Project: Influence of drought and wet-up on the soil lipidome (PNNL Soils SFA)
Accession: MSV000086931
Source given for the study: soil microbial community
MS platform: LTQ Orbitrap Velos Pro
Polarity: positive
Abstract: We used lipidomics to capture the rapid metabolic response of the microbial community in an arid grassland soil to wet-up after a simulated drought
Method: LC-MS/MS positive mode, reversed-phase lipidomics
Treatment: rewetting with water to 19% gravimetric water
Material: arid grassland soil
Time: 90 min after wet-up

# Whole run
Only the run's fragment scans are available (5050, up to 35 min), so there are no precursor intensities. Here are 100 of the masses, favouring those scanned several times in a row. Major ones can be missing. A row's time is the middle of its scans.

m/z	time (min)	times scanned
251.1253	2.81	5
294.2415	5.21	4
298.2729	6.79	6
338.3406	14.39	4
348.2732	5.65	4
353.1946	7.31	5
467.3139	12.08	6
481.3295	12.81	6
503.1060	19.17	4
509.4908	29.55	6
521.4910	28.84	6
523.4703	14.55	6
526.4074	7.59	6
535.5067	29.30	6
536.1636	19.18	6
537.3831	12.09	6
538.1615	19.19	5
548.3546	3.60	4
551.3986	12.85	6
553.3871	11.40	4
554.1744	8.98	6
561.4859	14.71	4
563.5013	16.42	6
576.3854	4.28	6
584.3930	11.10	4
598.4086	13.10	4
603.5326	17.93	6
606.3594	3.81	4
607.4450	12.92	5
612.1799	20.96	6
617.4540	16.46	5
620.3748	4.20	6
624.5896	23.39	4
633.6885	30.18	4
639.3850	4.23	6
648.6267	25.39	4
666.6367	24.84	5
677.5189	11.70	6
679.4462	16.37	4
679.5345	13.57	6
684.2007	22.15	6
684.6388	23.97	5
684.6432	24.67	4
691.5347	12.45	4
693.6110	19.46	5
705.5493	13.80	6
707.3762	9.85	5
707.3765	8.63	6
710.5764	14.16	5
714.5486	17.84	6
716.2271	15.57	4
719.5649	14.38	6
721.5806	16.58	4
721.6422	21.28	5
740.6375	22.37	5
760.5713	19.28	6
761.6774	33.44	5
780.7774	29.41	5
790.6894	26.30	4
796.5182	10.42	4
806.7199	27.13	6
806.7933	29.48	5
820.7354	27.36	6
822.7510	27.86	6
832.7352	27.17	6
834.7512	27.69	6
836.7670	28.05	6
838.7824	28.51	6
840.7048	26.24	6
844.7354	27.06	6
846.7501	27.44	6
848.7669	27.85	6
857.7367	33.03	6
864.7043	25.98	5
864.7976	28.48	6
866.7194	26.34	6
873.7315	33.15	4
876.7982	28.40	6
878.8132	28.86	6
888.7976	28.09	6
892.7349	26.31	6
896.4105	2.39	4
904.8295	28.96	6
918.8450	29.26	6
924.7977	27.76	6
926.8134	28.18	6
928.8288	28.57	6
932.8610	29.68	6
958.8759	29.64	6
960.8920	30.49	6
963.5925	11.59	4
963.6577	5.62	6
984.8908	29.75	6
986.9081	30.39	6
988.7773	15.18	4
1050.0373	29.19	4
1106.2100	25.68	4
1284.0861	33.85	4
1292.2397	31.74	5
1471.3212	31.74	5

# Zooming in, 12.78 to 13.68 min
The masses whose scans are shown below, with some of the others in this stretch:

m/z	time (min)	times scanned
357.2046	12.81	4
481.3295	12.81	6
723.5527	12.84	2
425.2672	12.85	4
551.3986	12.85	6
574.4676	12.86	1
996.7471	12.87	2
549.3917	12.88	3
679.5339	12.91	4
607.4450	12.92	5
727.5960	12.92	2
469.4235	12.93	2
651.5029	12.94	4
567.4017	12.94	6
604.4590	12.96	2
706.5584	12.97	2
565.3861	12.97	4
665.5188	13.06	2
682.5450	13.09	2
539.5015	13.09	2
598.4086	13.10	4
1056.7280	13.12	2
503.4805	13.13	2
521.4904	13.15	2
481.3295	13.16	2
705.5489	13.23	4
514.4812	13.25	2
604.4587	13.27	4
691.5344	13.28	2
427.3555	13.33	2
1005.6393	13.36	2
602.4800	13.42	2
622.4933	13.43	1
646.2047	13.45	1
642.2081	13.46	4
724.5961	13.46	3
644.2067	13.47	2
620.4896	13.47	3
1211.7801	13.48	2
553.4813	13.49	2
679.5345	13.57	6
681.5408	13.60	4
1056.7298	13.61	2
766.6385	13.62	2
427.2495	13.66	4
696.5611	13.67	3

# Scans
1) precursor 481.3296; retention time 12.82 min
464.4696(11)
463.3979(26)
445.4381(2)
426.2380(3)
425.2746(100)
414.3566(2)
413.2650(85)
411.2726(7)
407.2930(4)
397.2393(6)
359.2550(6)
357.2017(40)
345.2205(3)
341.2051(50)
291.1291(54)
Best ion formula, uncertain: C31H45O4+. A better scan would help confirm this. Some main peaks are unassigned, so the spectrum may be mixed.

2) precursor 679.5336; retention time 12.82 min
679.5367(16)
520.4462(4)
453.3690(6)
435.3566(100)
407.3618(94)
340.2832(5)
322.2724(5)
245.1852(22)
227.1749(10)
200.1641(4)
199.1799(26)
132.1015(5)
Best ion formula, uncertain: C38H71N4O6+.
Peak formulas, by exact mass: m/z 132.1015 C6H14NO2+; m/z 199.1799 C11H23N2O+; m/z 227.1749 C12H23N2O2+; m/z 245.1852 C12H25N2O3+; m/z 322.2724 C20H36NO2+; m/z 340.2832 C20H38NO3+; m/z 407.3618 C25H47N2O2+; m/z 435.3566 C26H47N2O3+; m/z 453.3690 C26H49N2O4+; m/z 679.5367 precursor

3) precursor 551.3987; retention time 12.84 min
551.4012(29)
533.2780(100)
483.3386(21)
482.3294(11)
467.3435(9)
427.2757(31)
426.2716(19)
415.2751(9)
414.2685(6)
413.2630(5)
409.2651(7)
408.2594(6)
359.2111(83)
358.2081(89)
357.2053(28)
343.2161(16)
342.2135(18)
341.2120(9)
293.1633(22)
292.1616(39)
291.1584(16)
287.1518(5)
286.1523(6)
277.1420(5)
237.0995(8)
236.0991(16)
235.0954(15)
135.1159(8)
Best ion formula, uncertain: C36H53O4+. What was isolated is the M+2 isotope of that ion.

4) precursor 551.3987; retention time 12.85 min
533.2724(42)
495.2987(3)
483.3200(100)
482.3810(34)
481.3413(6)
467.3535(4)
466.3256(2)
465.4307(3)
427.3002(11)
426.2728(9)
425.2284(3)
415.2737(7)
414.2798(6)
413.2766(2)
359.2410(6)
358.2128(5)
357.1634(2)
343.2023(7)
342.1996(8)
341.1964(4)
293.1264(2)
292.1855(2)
Best ion formula, uncertain: C36H53O4+. What was isolated is the M+2 isotope of that ion.

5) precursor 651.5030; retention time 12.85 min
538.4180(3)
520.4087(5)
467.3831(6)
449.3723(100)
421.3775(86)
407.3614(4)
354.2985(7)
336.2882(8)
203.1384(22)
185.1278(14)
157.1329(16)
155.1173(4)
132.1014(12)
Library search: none. No formula scored well. Small ions: 157.1329 C8H17N2O+, 132.1014 C6H14NO2+.

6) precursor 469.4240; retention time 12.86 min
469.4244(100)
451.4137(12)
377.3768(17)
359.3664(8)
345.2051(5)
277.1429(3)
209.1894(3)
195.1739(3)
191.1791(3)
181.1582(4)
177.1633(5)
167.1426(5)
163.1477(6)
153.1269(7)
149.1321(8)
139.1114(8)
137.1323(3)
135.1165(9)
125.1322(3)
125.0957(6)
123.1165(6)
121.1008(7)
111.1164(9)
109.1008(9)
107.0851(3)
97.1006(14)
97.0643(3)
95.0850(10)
A weak lead: MG 26:1, C29H56O4, [M+H]+.
Peak formulas, by exact mass: m/z 95.0850 C7H11+; m/z 97.0643 C6H9O+; m/z 97.1006 C7H13+; m/z 107.0851 C8H11+; m/z 109.1008 C8H13+; m/z 111.1164 C8H15+; m/z 121.1008 C9H13+; m/z 123.1165 C9H15+; m/z 125.0957 C8H13O+; m/z 125.1322 C9H17+; m/z 135.1165 C10H15+; m/z 137.1323 C10H17+; m/z 139.1114 C9H15O+; m/z 149.1321 C11H17+; m/z 153.1269 C10H17O+; m/z 163.1477 C12H19+; m/z 167.1426 C11H19O+; m/z 177.1633 C13H21+; m/z 181.1582 C12H21O+; m/z 191.1791 C14H23+; m/z 195.1739 C13H23O+; m/z 209.1894 C14H25O+; m/z 359.3664 C26H47+; m/z 377.3768 C26H49O+; m/z 451.4137 C29H55O3+; m/z 469.4244 precursor

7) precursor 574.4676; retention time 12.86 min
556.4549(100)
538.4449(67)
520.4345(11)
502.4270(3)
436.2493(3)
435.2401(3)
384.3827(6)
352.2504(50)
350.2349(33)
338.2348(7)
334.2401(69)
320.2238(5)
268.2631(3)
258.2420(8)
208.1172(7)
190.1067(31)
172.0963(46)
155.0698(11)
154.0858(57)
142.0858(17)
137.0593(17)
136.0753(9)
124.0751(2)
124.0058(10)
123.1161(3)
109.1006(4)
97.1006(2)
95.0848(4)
Best ion formula, uncertain: C32H64NO7+.
Peak formulas, by exact mass: m/z 109.1006 C8H13+; m/z 136.0753 C8H10NO+; m/z 137.0593 C8H9O2+; m/z 142.0858 C7H12NO2+; m/z 154.0858 C8H12NO2+; m/z 155.0698 C8H11O3+; m/z 172.0963 C8H14NO3+; m/z 190.1067 C8H16NO4+; m/z 208.1172 C8H18NO5+; m/z 258.2420 C15H32NO2+; m/z 384.3827 C24H50NO2+; m/z 520.4345 C32H58NO4+; m/z 538.4449 C32H60NO5+; m/z 556.4549 C32H62NO6+

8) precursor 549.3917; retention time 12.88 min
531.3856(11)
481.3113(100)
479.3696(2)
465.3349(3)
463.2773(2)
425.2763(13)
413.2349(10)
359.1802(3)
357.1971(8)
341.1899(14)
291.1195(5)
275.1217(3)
Best ion formula, uncertain: C36H53O4+. A better scan would help confirm this. Some main peaks are unassigned, so the spectrum may be mixed.

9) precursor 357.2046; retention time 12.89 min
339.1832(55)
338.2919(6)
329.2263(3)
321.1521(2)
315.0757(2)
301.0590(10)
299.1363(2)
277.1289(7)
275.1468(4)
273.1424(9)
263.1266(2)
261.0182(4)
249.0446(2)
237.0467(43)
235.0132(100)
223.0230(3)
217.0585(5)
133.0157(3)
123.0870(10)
Ion formula C22H29O4+; adduct and structure open. A better scan would help confirm this. Some main peaks are unassigned, so the spectrum may be mixed.

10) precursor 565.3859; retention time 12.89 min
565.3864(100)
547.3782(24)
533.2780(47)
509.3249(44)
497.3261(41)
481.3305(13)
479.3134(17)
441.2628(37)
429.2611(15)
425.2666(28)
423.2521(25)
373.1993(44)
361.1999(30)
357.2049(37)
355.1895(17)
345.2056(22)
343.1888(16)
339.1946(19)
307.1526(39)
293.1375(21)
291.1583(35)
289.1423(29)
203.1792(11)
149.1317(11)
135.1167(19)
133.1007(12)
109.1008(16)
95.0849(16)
Ion C36H53O5+, likely [M+H]+ of C36H52O5; structure open. Likely class: Prenol lipids.
Peak formulas, by exact mass: m/z 95.0849 C7H11+; m/z 109.1008 C8H13+; m/z 133.1007 C10H13+; m/z 135.1167 C10H15+; m/z 149.1317 C11H17+; m/z 203.1792 C15H23+; m/z 289.1423 C17H21O4+; m/z 291.1583 C17H23O4+; m/z 293.1375 C16H21O5+; m/z 307.1526 C17H23O5+; m/z 339.1946 C22H27O3+; m/z 343.1888 C21H27O4+; m/z 345.2056 C21H29O4+; m/z 355.1895 C22H27O4+; m/z 357.2049 C22H29O4+; m/z 361.1999 C21H29O5+; m/z 373.1993 C22H29O5+; m/z 423.2521 C27H35O4+; m/z 425.2666 C27H37O4+; m/z 429.2611 C26H37O5+; m/z 441.2628 C27H37O5+; m/z 479.3134 C31H43O4+; m/z 481.3305 C31H45O4+; m/z 497.3261 C31H45O5+; m/z 509.3249 C32H45O5+; m/z 547.3782 C36H51O4+; m/z 565.3864 precursor

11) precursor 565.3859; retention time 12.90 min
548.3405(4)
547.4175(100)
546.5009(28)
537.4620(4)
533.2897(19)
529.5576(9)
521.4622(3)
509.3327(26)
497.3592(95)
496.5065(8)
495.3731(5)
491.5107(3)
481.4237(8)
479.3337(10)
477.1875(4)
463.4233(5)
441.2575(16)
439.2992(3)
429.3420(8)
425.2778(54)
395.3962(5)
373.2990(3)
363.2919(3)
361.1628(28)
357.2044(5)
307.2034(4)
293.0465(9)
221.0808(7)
Ion formula C36H53O5+; adduct and structure open. A better scan would help confirm this. Some main peaks are unassigned, so the spectrum may be mixed.

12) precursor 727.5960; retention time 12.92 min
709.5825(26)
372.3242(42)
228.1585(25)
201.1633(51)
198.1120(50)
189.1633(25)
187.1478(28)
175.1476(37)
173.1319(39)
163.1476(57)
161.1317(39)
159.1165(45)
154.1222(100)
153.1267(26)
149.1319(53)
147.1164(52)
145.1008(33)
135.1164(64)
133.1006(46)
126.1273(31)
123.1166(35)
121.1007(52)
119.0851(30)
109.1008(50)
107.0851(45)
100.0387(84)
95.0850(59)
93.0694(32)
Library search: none. Ranked ion formulas (unconfirmed): C45H79N2O5+ 0.37. Small ions: 173.1319 C13H17+, 163.1476 C12H19+, 161.1317 C12H17+, 159.1165 C12H15+, 154.1222 C9H16NO+, 153.1267 C10H17O+, 149.1319 C11H17+, 147.1164 C11H15+, 145.1008 C11H13+, 135.1164 C10H15+, 133.1006 C10H13+, 126.1273 C8H16N+, 123.1166 C9H15+, 121.1007 C9H13+, 119.0851 C9H11+, 109.1008 C8H13+, 107.0851 C8H11+, 100.0387 C4H6NO2+, 95.0850 C7H11+, 93.0694 C7H9+.

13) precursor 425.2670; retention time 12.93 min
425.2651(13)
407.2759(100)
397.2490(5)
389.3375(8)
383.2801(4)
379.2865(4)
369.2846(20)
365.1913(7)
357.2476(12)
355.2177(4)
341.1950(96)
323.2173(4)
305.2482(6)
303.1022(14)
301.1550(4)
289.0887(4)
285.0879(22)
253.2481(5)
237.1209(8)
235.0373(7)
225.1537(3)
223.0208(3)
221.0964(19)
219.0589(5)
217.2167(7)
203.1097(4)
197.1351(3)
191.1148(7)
Best ion formula, uncertain: C27H37O4+. A better scan would help confirm this. Some main peaks are unassigned, so the spectrum may be mixed.

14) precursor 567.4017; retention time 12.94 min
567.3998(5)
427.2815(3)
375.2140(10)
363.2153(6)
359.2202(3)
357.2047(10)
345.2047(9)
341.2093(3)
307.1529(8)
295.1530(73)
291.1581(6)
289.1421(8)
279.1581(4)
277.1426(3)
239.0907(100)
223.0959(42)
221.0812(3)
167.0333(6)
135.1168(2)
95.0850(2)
Tentatively Furoadhyperforin B, CCC(C)C(=O)C12C(=O)C3=C(OC(C(C)(C)O)C3)C(CC=C(C)C)(CC(CC=C(C)C)C1(C)CCC=C(C)C)C2=O or a related isomer (C36H54O5, [M+H]+). Likely class: Prenol lipids.
Peak formulas, by exact mass: m/z 167.0333 C8H7O4+; m/z 223.0959 C12H15O4+; m/z 239.0907 C12H15O5+; m/z 289.1421 C17H21O4+; m/z 291.1581 C17H23O4+; m/z 295.1530 C16H23O5+; m/z 307.1529 C17H23O5+; m/z 345.2047 C21H29O4+; m/z 357.2047 C22H29O4+; m/z 363.2153 C21H31O5+; m/z 375.2140 C22H31O5+; m/z 567.3998 precursor

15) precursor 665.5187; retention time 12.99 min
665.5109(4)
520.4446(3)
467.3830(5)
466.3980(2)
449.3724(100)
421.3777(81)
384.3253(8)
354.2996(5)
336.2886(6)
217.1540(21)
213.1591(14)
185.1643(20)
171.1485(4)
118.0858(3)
Best ion formula, uncertain: C37H69N4O6+.
Peak formulas, by exact mass: m/z 185.1643 C10H21N2O+; m/z 213.1591 C11H21N2O2+; m/z 217.1540 C10H21N2O3+; m/z 336.2886 C21H38NO2+; m/z 354.2996 C21H40NO3+; m/z 384.3253 C26H42NO+; m/z 421.3777 C26H49N2O2+; m/z 449.3724 C27H49N2O3+; m/z 467.3830 C27H51N2O4+; m/z 665.5109 precursor

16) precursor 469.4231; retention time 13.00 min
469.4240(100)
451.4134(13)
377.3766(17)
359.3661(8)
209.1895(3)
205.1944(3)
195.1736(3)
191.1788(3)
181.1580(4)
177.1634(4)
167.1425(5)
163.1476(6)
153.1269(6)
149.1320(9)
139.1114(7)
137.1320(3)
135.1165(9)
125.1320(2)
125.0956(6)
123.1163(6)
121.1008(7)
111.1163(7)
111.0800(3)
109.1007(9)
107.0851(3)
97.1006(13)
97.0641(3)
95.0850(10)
A weak lead: MG 26:1, C29H56O4, [M+H]+.
Peak formulas, by exact mass: m/z 95.0850 C7H11+; m/z 97.0641 C6H9O+; m/z 97.1006 C7H13+; m/z 107.0851 C8H11+; m/z 109.1007 C8H13+; m/z 111.0800 C7H11O+; m/z 111.1163 C8H15+; m/z 121.1008 C9H13+; m/z 123.1163 C9H15+; m/z 125.0956 C8H13O+; m/z 125.1320 C9H17+; m/z 135.1165 C10H15+; m/z 137.1320 C10H17+; m/z 139.1114 C9H15O+; m/z 149.1320 C11H17+; m/z 153.1269 C10H17O+; m/z 163.1476 C12H19+; m/z 167.1425 C11H19O+; m/z 177.1634 C13H21+; m/z 181.1580 C12H21O+; m/z 191.1788 C14H23+; m/z 195.1736 C13H23O+; m/z 205.1944 C15H25+; m/z 209.1895 C14H25O+; m/z 359.3661 C26H47+; m/z 377.3766 C26H49O+; m/z 451.4134 C29H55O3+; m/z 469.4240 precursor

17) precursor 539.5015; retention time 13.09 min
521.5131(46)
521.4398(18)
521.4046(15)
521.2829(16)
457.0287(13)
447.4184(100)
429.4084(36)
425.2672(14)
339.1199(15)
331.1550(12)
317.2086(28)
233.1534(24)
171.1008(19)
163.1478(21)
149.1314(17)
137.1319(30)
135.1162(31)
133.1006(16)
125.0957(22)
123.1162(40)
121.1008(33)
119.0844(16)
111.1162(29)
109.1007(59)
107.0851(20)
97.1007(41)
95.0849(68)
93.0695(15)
Best ion formula, uncertain: C34H67O4+.
Peak formulas, by exact mass: m/z 93.0695 C7H9+; m/z 95.0849 C7H11+; m/z 97.1007 C7H13+; m/z 107.0851 C8H11+; m/z 109.1007 C8H13+; m/z 111.1162 C8H15+; m/z 119.0844 C9H11+; m/z 121.1008 C9H13+; m/z 123.1162 C9H15+; m/z 125.0957 C8H13O+; m/z 133.1006 C10H13+; m/z 135.1162 C10H15+; m/z 137.1319 C10H17+; m/z 149.1314 C11H17+; m/z 163.1478 C12H19+; m/z 171.1008 C9H15O3+

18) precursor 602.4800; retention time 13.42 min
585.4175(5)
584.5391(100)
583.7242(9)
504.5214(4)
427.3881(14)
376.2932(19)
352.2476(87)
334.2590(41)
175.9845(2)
Best ion formula, uncertain: C34H68NO5S+. This ion alone may not settle the call. Some main peaks are unassigned, so the spectrum may be mixed.

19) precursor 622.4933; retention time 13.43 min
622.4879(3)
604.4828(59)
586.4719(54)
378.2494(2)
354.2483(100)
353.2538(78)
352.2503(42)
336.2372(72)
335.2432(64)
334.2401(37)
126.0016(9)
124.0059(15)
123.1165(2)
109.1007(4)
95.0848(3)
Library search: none. No formula scored well. Precursor loses H2O to 604.4828, 2 H2O to 586.4719.

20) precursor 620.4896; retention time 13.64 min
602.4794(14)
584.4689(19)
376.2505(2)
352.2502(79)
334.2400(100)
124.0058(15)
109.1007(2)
Tentatively Sulfobacin A, CC(C)CCCCCCCCCCCC(O)CC(=O)NC(CS(=O)(=O)O)C(O)CCCCCCCCCCCC(C)C or a related isomer (C34H69NO6S, [M+H]+). Likely class: Fatty Acyls.
Peak formulas, by exact mass: m/z 124.0058 C2H6NO3S+; m/z 334.2400 C17H36NO3S+; m/z 352.2502 C17H38NO4S+; m/z 584.4689 C34H66NO4S+; m/z 602.4794 C34H68NO5S+

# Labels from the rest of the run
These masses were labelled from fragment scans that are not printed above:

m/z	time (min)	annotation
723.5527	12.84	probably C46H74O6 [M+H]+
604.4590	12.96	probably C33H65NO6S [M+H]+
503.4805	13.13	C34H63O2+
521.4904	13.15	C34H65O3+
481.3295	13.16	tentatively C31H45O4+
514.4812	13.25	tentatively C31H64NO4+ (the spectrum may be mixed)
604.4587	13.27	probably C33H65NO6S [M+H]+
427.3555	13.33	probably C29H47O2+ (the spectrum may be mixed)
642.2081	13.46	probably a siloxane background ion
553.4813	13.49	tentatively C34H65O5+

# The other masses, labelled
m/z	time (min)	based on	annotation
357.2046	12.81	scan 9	probably C22H29O4+ (the spectrum may be mixed)
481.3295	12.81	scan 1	tentatively C31H45O4+ (the spectrum may be mixed)
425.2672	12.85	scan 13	tentatively C27H37O4+ (the spectrum may be mixed)
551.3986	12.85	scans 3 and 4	perhaps an isotope peak of C36H53O4+
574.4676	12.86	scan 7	tentatively C32H64NO7+
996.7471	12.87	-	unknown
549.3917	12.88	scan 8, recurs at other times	tentatively C36H53O4+ (the spectrum may be mixed) (perhaps background, or a peak's tail)
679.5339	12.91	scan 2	tentatively C38H71N4O6+
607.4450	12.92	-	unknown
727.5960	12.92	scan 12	unknown
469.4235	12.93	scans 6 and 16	tentatively MG 26:1, C29H56O4 [M+H]+
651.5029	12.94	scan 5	unknown
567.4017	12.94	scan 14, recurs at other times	tentatively Furoadhyperforin B or an isomer, C36H54O5 [M+H]+ (perhaps background, or a peak's tail)
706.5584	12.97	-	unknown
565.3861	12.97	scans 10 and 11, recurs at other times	probably C36H52O5 [M+H]+ (perhaps background, or a peak's tail)
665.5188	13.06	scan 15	tentatively C37H69N4O6+
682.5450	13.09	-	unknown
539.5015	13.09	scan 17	tentatively C34H67O4+
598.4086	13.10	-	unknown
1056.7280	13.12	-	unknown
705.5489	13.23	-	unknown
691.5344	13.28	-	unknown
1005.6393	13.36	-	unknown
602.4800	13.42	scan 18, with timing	probably [M+H-H2O]+ of the molecule that gives 620.4896 (tentatively Sulfobacin A or an isomer)
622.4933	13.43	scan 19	unknown
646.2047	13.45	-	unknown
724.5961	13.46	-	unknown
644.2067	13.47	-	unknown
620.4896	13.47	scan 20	tentatively Sulfobacin A or an isomer, C34H69NO6S [M+H]+
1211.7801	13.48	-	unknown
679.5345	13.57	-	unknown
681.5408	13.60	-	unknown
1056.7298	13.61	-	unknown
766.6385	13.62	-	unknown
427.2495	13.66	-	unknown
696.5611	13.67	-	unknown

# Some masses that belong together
- At 13.47 min, 2 masses probably come from one molecule, tentatively Sulfobacin A or an isomer (C34H69NO6S): 620.4896 [M+H]+ and 602.4800 [M+H-H2O]+.